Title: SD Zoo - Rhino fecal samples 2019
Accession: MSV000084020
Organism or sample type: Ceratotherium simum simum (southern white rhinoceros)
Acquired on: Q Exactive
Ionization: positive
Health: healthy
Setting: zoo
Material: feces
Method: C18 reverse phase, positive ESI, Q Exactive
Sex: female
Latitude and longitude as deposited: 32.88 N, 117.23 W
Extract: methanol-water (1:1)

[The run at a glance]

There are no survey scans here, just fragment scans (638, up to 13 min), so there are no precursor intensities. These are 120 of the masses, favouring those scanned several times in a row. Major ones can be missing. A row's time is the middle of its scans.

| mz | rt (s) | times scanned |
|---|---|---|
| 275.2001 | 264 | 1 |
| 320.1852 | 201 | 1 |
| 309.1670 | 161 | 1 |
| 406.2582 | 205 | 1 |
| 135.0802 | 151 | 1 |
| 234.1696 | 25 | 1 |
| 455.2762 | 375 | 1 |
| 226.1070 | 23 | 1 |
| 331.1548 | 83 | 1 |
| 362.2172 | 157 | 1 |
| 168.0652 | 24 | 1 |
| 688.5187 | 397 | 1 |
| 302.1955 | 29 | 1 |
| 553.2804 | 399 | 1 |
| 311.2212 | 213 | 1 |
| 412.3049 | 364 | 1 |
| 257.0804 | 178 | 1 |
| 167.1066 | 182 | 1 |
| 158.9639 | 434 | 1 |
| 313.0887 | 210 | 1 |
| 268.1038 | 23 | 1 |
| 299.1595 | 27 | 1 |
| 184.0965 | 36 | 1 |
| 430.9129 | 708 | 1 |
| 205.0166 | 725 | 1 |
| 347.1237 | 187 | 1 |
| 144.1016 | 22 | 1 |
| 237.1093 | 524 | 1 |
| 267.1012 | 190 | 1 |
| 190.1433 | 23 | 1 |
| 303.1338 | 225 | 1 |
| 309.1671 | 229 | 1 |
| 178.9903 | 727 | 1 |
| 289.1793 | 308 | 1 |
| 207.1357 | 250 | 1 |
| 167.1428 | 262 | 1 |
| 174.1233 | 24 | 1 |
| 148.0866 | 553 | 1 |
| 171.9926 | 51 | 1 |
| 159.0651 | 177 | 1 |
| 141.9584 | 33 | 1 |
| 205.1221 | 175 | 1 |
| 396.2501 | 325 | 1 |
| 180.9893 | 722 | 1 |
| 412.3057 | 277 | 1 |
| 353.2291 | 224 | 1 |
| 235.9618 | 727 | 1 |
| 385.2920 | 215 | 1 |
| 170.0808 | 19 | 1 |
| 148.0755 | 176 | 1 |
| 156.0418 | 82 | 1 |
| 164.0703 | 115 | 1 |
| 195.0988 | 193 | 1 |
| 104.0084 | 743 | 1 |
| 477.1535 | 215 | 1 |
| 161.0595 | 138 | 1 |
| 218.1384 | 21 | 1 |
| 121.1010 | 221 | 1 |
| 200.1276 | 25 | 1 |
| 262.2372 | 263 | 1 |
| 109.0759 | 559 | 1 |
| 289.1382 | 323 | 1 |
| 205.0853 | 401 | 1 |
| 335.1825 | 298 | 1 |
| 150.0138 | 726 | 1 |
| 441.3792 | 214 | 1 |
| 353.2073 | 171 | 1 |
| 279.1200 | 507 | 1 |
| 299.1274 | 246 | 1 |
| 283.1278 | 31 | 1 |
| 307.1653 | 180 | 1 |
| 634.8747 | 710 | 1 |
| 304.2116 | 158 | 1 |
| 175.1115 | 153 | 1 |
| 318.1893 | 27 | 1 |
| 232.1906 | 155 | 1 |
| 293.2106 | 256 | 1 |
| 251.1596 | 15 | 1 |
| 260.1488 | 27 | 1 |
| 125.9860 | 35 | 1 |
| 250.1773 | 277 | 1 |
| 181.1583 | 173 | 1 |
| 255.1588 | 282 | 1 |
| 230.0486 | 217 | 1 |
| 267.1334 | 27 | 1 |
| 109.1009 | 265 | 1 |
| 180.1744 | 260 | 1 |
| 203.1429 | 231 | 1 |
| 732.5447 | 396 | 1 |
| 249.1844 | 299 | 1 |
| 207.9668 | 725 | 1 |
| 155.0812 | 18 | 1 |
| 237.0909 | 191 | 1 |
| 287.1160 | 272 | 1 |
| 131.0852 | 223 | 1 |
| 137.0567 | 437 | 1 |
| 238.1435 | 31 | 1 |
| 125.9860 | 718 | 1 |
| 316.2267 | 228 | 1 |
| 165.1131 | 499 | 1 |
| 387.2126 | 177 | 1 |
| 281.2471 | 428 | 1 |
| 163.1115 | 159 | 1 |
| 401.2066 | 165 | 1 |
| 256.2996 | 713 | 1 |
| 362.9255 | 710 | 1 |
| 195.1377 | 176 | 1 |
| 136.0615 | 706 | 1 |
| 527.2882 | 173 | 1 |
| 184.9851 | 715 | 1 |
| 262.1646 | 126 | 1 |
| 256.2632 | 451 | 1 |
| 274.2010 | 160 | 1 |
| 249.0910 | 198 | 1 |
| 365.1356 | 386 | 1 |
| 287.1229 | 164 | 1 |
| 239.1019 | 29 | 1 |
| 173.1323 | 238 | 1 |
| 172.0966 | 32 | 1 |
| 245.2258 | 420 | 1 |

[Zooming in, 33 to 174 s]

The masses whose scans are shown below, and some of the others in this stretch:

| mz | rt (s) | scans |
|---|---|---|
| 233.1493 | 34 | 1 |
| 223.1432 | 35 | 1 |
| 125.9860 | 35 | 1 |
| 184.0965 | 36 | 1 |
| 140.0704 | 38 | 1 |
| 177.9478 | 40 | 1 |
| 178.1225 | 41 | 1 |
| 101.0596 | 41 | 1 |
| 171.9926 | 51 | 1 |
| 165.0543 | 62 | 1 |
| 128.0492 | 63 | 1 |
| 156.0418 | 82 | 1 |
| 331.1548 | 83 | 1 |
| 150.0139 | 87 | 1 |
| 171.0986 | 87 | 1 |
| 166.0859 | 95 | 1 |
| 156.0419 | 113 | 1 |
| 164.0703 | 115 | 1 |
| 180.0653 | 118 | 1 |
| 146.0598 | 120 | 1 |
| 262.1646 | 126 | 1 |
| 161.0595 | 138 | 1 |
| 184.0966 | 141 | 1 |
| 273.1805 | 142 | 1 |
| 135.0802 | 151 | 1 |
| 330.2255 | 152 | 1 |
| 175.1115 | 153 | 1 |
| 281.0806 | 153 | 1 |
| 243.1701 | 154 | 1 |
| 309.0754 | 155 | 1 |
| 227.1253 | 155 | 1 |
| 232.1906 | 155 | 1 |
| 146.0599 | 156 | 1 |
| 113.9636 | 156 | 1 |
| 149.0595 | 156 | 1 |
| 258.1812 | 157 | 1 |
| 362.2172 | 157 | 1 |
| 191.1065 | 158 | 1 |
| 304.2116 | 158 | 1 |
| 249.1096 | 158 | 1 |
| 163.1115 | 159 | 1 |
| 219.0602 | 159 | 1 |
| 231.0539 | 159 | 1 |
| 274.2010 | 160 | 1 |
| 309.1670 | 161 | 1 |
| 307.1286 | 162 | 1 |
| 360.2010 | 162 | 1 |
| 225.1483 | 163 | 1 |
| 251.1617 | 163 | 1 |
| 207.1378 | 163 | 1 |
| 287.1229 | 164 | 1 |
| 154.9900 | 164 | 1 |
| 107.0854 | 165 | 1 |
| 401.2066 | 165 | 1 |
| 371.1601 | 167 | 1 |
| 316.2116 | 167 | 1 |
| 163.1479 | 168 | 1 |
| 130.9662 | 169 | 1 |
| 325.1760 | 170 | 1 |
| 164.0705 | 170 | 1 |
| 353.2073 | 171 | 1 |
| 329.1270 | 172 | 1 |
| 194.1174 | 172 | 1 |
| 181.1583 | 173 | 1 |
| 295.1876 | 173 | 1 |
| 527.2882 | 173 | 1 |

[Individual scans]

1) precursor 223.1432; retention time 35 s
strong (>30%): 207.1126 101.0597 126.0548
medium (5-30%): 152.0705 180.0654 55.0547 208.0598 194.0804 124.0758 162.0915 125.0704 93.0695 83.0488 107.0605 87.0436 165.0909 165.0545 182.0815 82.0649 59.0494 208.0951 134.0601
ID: Composition C12H19N2O2+; not identified further. Confidence 0.94.
Assigned peaks:
  55.0547: C4H7+
  59.0494: C3H7O+
  82.0649: C5H8N+
  83.0488: C5H7O+
  87.0436: C4H7O2+
  93.0695: C7H9+
  101.0597: C5H9O2+
  107.0605: C6H7N2+
  124.0758: C7H10NO+ (loss of C5H9NO)
  125.0704: C6H9N2O+ (loss of C6H10O)
  126.0548: C6H8NO2+ (loss of C6H11N)
  134.0601: C8H8NO+ (loss of C4H11NO)
  152.0705: C8H10NO2+ (loss of C4H9N)
  162.0915: C10H12NO+ (loss of C2H7NO)
  165.0909: C10H13O2+ (loss of C2H6N2)
  207.1126: C11H15N2O2+ (loss of CH4)

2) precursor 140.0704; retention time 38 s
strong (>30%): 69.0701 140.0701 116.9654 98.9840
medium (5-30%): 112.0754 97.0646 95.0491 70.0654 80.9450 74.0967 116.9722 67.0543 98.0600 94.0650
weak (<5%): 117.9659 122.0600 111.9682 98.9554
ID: Composition C7H10NO2+; not identified further. Confidence 0.99.
Assigned peaks:
  67.0543: C5H7+ (loss of C2H3NO2)
  69.0701: C5H9+ (loss of C2HNO2)
  70.0654: C4H8N+ (loss of C3H2O2)
  94.0650: C6H8N+ (loss of CH2O2)
  95.0491: C6H7O+ (loss of CH3NO)
  97.0646: C6H9O+ (loss of HNCO)
  98.0600: C5H8NO+ (loss of C2H2O)
  112.0754: C6H10NO+ (loss of CO)
  140.0701: C7H10NO2+ (precursor)

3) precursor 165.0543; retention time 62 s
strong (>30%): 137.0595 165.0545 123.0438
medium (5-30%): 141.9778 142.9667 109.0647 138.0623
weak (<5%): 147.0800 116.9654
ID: Composition C9H9O3+; not identified further. Confidence 1.00.
Assigned peaks:
  109.0647: C7H9O+ (loss of C2O2)
  123.0438: C7H7O2+ (loss of C2H2O)
  137.0595: C8H9O2+ (loss of CO)
  165.0545: C9H9O3+ (precursor)

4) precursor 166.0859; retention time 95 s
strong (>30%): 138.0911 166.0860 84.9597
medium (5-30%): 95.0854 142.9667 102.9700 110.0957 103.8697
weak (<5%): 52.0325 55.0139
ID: Composition C9H12NO2+; not identified further. Confidence 0.99.
Assigned peaks:
  95.0854: C7H11+ (loss of C2HNO2)
  110.0957: C7H12N+ (loss of C2O2)
  138.0911: C8H12NO+ (loss of CO)
  166.0860: C9H12NO2+ (precursor)

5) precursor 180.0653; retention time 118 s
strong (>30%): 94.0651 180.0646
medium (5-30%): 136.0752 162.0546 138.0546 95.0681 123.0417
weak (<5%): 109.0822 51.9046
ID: 4-Acetamidobenzoic acid, CC(=O)Nc1ccc(C(=O)O)cc1; C9H9NO3, [M+H]+. No standard was run. Confidence 0.91. Likely class: Benzene and substituted derivatives.
Candidates for C9H9NO3 [M+H]+, with the chance of each:
  4-Acetamidobenzoic acid, CC(=O)Nc1ccc(C(=O)O)cc1 (0.91)
  something else (0.09)
Assigned peaks:
  94.0651: C6H8N+ (loss of C3H2O3)
  136.0752: C8H10NO+ (loss of CO2)
  138.0546: C7H8NO2+ (loss of C2H2O)
  162.0546: C9H8NO2+ (loss of H2O)
  180.0646: C9H10NO3+ (precursor)

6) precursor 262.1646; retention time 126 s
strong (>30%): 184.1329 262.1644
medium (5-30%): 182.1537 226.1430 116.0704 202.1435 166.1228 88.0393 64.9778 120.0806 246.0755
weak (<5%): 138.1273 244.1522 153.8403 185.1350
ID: Likely formula C12H23NO5 ([M+H]+, ion C12H24NO5+). Confidence 0.98.
Assigned peaks:
  88.0393: C3H6NO2+
  116.0704: C5H10NO2+
  120.0806: C8H10N+
  138.1273: C9H16N+
  166.1228: C10H16NO+
  182.1537: C11H20NO+ (loss of CH4O4)
  184.1329: C10H18NO2+ (loss of C2H6O3)
  202.1435: C10H20NO3+ (loss of C2H4O2)
  226.1430: C12H20NO3+ (loss of 2 H2O)
  262.1644: C12H24NO5+ (precursor)

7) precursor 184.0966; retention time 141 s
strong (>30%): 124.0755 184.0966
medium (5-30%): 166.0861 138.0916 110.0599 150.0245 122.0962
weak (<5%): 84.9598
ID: Likely formula C9H13NO3 ([M+H]+, ion C9H14NO3+). Confidence 0.91.
Candidates for C9H13NO3 [M+H]+, with the chance of each:
  CC1(C)OC(=O)C2C(=O)NCCC21 (0.07)
  O=C(O)CC12CCCN1C(=O)CC2 (in silico) (0.04)
  something else (0.89)
Assigned peaks:
  110.0599: C6H8NO+ (loss of C3H6O2)
  122.0962: C8H12N+ (loss of CH2O3)
  124.0755: C7H10NO+ (loss of C2H4O2)
  138.0916: C8H12NO+ (loss of CH2O2)
  166.0861: C9H12NO2+ (loss of H2O)
  184.0966: C9H14NO3+ (precursor)

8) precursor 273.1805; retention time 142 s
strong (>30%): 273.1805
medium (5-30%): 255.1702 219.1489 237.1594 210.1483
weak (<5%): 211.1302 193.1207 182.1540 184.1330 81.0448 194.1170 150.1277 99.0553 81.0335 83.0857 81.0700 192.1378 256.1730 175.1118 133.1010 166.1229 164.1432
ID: Likely formula C13H24N2O4 ([M+H]+, ion C13H25N2O4+). Confidence 0.88.
Assigned peaks:
  81.0335: C5H5O+
  81.0448: C4H5N2+
  81.0700: C6H9+
  83.0857: C6H11+
  99.0553: C4H7N2O+
  133.1010: C10H13+
  150.1277: C10H16N+
  164.1432: C11H18N+
  166.1229: C10H16NO+
  175.1118: C12H15O+
  182.1540: C11H20NO+ (loss of C2H5NO3)
  184.1330: C10H18NO2+ (loss of C3H7NO2)
  192.1378: C12H18NO+
  194.1170: C11H16NO2+
  210.1483: C12H20NO2+ (loss of CH5NO2)
  219.1489: C13H19N2O+ (loss of 3 H2O)
  237.1594: C13H21N2O2+ (loss of 2 H2O)
  255.1702: C13H23N2O3+ (loss of H2O)
  273.1805: C13H25N2O4+ (precursor)

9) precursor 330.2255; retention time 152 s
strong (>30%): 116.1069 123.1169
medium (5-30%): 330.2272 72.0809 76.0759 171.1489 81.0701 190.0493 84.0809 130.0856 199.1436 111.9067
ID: Low-mass fragments fit 171.1489 C9H19N2O+, 123.1169 C9H15+, 116.1069 C6H14NO+, 84.0809 C5H10N+, 81.0701 C6H9+, 76.0759 C3H10NO+, 72.0809 C4H10N+. No confident formula. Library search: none.

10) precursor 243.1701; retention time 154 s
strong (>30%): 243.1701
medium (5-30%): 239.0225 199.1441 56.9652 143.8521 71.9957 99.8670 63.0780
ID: Best ion formula, uncertain: C12H23N2O3+. This scan alone may not settle the call.

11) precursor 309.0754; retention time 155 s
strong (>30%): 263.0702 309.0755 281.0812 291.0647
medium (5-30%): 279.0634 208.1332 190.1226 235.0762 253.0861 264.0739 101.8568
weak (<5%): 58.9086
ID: Likely formula C18H12O5 ([M+H]+, ion C18H13O5+). Confidence 0.76.
Candidates for C18H12O5 [M+H]+, with the chance of each:
  4,9,11-trihydroxy-2-methyl-11H-benzo[b]fluorene-5,10-dione, Cc1cc(O)c2c(c1)C(O)C1=C2C(=O)c2cccc(O)c2C1=O (0.06)
  Lagumycin B, Cc1cc(O)c2c(c1)COC1=C2C(=O)c2cccc(O)c2C1=O (0.05)
  something else (0.89)
Assigned peaks:
  253.0861: C16H13O3+ (loss of C2O2)
  263.0702: C17H11O3+ (loss of CH2O2)
  281.0812: C17H13O4+ (loss of CO)
  291.0647: C18H11O4+ (loss of H2O)
  309.0755: C18H13O5+ (precursor)

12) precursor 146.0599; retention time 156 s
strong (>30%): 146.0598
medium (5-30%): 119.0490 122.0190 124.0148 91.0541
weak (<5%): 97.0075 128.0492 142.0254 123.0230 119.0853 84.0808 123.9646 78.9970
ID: Composition C9H8NO+; not identified further.

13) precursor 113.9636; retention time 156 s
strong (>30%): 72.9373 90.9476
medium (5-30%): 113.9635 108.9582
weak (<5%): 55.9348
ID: Likely iron adduct ion: FeC2H4NO+. Confidence 0.97.

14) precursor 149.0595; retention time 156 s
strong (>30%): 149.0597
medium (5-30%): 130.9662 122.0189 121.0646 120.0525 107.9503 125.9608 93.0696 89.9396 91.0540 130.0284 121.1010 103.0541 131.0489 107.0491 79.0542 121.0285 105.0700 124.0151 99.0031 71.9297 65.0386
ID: Composition C9H9O2+; not identified further.

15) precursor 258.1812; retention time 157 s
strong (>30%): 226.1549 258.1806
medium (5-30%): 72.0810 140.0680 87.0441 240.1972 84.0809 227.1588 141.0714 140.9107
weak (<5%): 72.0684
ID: Best ion formula, uncertain: C12H24N3O3+. This scan alone may not settle the call. Confidence 0.68.
Assigned peaks:
  72.0810: C4H10N+
  84.0809: C5H10N+
  87.0441: C4H7O2+
  226.1549: C11H20N3O2+ (loss of CH4O)
  258.1806: C12H24N3O3+ (precursor)

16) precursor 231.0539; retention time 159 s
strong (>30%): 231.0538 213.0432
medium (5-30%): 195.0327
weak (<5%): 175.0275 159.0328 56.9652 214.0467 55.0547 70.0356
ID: Reads as metal adduct ion. Confidence 0.95.

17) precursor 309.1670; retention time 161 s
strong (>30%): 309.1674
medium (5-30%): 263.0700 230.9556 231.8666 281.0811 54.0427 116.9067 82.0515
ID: Composition C15H26NaO5+; not identified further. This ion alone may not settle the call.

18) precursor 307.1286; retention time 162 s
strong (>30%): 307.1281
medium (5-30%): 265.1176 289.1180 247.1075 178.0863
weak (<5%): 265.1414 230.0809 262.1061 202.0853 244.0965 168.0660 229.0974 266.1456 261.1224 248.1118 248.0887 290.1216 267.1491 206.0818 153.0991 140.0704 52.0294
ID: Likely formula C15H18N2O5 ([M+H]+, ion C15H19N2O5+). Confidence 0.87.
Assigned peaks:
  140.0704: C7H10NO2+
  168.0660: C8H10NO3+
  178.0863: C10H12NO2+
  202.0853: C12H12NO2+
  206.0818: C11H12NO3+
  229.0974: C13H13N2O2+ (loss of C2H6O3)
  230.0809: C13H12NO3+ (loss of C2H7NO2)
  244.0965: C14H14NO3+ (loss of CH5NO2)
  247.1075: C13H15N2O3+ (loss of C2H4O2)
  261.1224: C14H17N2O3+ (loss of CH2O2)
  262.1061: C14H16NO4+ (loss of CH3NO)
  265.1176: C13H17N2O4+ (loss of C2H2O)
  289.1180: C15H17N2O4+ (loss of H2O)
  307.1281: C15H19N2O5+ (precursor)

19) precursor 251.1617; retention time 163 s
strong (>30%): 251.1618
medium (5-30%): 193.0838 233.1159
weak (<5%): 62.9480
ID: Best ion formula, uncertain: C13H24NaO3+. This scan alone may not settle the call. Confidence 0.90.
Candidates for C13H24O3 [M+Na]+, with the chance of each:
  menthyl lactate, CC1CCC(C(C)C)C(OC(=O)C(C)O)C1 (0.26)
  something else (0.74)
Assigned peaks:
  193.0838: C9H14NaO3+ (loss of C4H10)
  251.1618: C13H24NaO3+ (precursor)

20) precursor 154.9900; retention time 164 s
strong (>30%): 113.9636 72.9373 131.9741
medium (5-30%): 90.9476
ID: Reads as inorganic or metal-containing ion. Confidence 0.80.

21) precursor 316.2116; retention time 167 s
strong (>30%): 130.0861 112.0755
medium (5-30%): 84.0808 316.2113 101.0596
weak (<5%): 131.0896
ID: Likely formula C16H29NO5 ([M+H]+, ion C16H30NO5+). Confidence 0.73.
Assigned peaks:
  84.0808: C5H10N+
  101.0596: C5H9O2+
  112.0755: C6H10NO+
  130.0861: C6H12NO2+
  316.2113: C16H30NO5+ (precursor)

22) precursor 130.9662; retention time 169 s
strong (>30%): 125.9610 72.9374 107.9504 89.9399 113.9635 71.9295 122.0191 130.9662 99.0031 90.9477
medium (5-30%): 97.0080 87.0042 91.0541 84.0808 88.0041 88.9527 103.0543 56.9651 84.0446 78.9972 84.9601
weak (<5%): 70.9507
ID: Likely iron adduct ion: FeC2H5NO2+. Confidence 0.97.

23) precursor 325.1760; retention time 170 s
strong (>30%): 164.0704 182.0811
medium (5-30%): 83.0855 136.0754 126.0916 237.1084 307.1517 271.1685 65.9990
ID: Best ion formula, uncertain: C16H25N2O5+. This scan alone may not settle the call. Confidence 0.73.
Assigned peaks:
  83.0855: C6H11+
  126.0916: C7H12NO+
  136.0754: C8H10NO+
  164.0704: C9H10NO2+
  182.0811: C9H12NO3+

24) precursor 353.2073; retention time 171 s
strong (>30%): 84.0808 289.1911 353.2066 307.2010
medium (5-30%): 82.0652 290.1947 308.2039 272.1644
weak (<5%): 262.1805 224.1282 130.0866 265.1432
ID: Mass differences fit CH2O2 to 307.2010, CH2O2 + H2O to 289.1911. Tentative formulas, best first: C18H29N2O5+, score 0.71. The first would be C18H28N2O5 as [M+H]+. Under C18H29N2O5+: assigned ions: 307.2010 C17H27N2O3+, 289.1911 C17H25N2O2+, 272.1644 C17H22NO2+, 262.1805 C16H24NO2+, 224.1282 C12H18NO3+, 84.0808 C5H10N+, 82.0652 C5H8N+. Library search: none.

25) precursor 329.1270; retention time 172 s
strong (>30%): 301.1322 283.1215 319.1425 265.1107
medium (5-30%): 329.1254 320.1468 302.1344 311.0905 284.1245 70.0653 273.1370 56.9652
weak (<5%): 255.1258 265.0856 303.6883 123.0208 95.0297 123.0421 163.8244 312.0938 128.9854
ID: Mass differences fit CO to 301.1322, CH2O2 to 283.1215, CH2O2 + H2O to 265.1107. Low-mass fragments fit 70.0653 C4H8N+. No confident formula. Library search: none.

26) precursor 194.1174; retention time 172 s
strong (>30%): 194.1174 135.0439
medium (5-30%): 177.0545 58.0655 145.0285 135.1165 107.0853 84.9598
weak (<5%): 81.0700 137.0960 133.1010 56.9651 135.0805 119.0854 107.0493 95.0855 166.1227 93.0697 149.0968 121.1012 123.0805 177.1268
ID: Best ion formula, uncertain: C11H16NO2+. Confidence 0.79.
Candidates for C11H16NO2 [M]+, with the chance of each:
  (4-carboxyphenyl)methyl-trimethylazanium, C[N+](C)(C)Cc1ccc(C(=O)O)cc1 (0.16)
  something else (0.84)
Assigned peaks:
  58.0655: C3H8N+
  81.0700: C6H9+
  93.0697: C7H9+
  95.0855: C7H11+ (loss of C4H5NO2)
  107.0493: C7H7O+ (loss of C4H9NO)
  107.0853: C8H11+ (loss of C3H5NO2)
  119.0854: C9H11+ (loss of C2H5NO2)
  121.1012: C9H13+ (loss of C2H3NO2)
  123.0805: C8H11O+ (loss of C3H5NO)
  133.1010: C10H13+ (loss of CH3NO2)
  135.0439: C8H7O2+ (loss of C3H9N)
  135.0805: C9H11O+ (loss of C2H5NO)
  135.1165: C10H15+ (loss of CHNO2)
  137.0960: C9H13O+ (loss of C2H3NO)
  149.0968: C10H13O+ (loss of CH3NO)
  166.1227: C10H16NO+ (loss of CO)
  194.1174: C11H16NO2+ (precursor)

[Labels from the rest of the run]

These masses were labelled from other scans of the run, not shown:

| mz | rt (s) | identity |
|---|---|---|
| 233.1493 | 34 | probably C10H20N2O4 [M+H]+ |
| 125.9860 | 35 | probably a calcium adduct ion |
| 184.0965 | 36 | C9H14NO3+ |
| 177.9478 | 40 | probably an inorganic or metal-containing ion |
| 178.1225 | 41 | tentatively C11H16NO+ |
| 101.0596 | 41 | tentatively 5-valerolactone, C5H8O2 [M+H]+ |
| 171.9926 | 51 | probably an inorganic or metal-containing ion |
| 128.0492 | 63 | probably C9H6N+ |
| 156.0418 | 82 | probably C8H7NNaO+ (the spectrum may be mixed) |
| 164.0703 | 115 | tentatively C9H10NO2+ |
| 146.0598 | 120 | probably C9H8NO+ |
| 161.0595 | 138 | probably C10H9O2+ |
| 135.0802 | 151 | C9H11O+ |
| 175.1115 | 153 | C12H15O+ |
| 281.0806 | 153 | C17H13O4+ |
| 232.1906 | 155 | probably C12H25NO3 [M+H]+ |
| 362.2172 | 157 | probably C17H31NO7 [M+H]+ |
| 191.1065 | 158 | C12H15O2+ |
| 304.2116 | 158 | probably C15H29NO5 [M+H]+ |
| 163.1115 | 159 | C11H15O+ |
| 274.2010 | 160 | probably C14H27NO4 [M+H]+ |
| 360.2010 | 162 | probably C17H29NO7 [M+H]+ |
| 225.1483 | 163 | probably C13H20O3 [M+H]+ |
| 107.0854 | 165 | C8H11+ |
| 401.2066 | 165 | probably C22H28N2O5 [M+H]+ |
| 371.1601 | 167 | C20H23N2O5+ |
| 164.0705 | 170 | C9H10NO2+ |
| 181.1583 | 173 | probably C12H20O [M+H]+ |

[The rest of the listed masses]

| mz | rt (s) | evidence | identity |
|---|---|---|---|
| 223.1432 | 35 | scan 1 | C12H19N2O2+ |
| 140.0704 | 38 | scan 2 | C7H10NO2+ |
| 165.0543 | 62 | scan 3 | C9H9O3+ |
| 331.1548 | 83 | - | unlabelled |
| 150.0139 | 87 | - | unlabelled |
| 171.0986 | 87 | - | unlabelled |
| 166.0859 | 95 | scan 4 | C9H12NO2+ |
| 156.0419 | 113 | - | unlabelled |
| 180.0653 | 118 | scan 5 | 4-Acetamidobenzoic acid, C9H9NO3 [M+H]+ |
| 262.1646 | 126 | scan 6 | probably C12H23NO5 [M+H]+ |
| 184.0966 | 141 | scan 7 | probably C9H13NO3 [M+H]+ |
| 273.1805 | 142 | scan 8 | probably C13H24N2O4 [M+H]+ |
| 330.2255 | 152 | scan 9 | unlabelled |
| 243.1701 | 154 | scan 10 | tentatively C12H23N2O3+ |
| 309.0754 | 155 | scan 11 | probably C18H12O5 [M+H]+ |
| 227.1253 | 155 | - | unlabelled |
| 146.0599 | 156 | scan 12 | probably C9H8NO+ |
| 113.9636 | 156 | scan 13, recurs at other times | probably an iron adduct ion (perhaps background, or a peak's tail) |
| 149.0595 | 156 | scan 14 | probably C9H9O2+ |
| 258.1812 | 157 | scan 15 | tentatively C12H24N3O3+ |
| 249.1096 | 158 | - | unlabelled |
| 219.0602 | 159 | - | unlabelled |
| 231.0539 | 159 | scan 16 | probably a metal adduct ion |
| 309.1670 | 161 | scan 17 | probably C15H26NaO5+ |
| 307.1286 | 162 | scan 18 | probably C15H18N2O5 [M+H]+ |
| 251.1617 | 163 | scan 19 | tentatively C13H24NaO3+ |
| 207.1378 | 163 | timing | probably [M+H-H2O]+ of the molecule that gives 225.1483 (C13H20O3) |
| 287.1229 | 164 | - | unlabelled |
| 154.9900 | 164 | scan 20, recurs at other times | probably an inorganic or metal-containing ion (perhaps background, or a peak's tail) |
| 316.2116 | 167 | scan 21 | probably C16H29NO5 [M+H]+ |
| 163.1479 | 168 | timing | probably [M+H-H2O]+ of the molecule that gives 181.1583 (C12H20O) |
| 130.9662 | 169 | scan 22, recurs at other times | probably an iron adduct ion (perhaps background, or a peak's tail) |
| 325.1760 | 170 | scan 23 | tentatively C16H25N2O5+ |
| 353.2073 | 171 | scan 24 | unlabelled |
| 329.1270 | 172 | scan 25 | unlabelled |
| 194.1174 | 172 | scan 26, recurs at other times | tentatively C11H16NO2+ (perhaps background, or a peak's tail) |
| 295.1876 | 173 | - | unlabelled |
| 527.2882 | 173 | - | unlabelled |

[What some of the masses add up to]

- At 163 s, 2 masses probably come from one molecule, C13H20O3: 225.1483 [M+H]+ and 207.1378 [M+H-H2O]+.
- At 173 s, 2 masses probably come from one molecule, C12H20O: 181.1583 [M+H]+ and 163.1479 [M+H-H2O]+.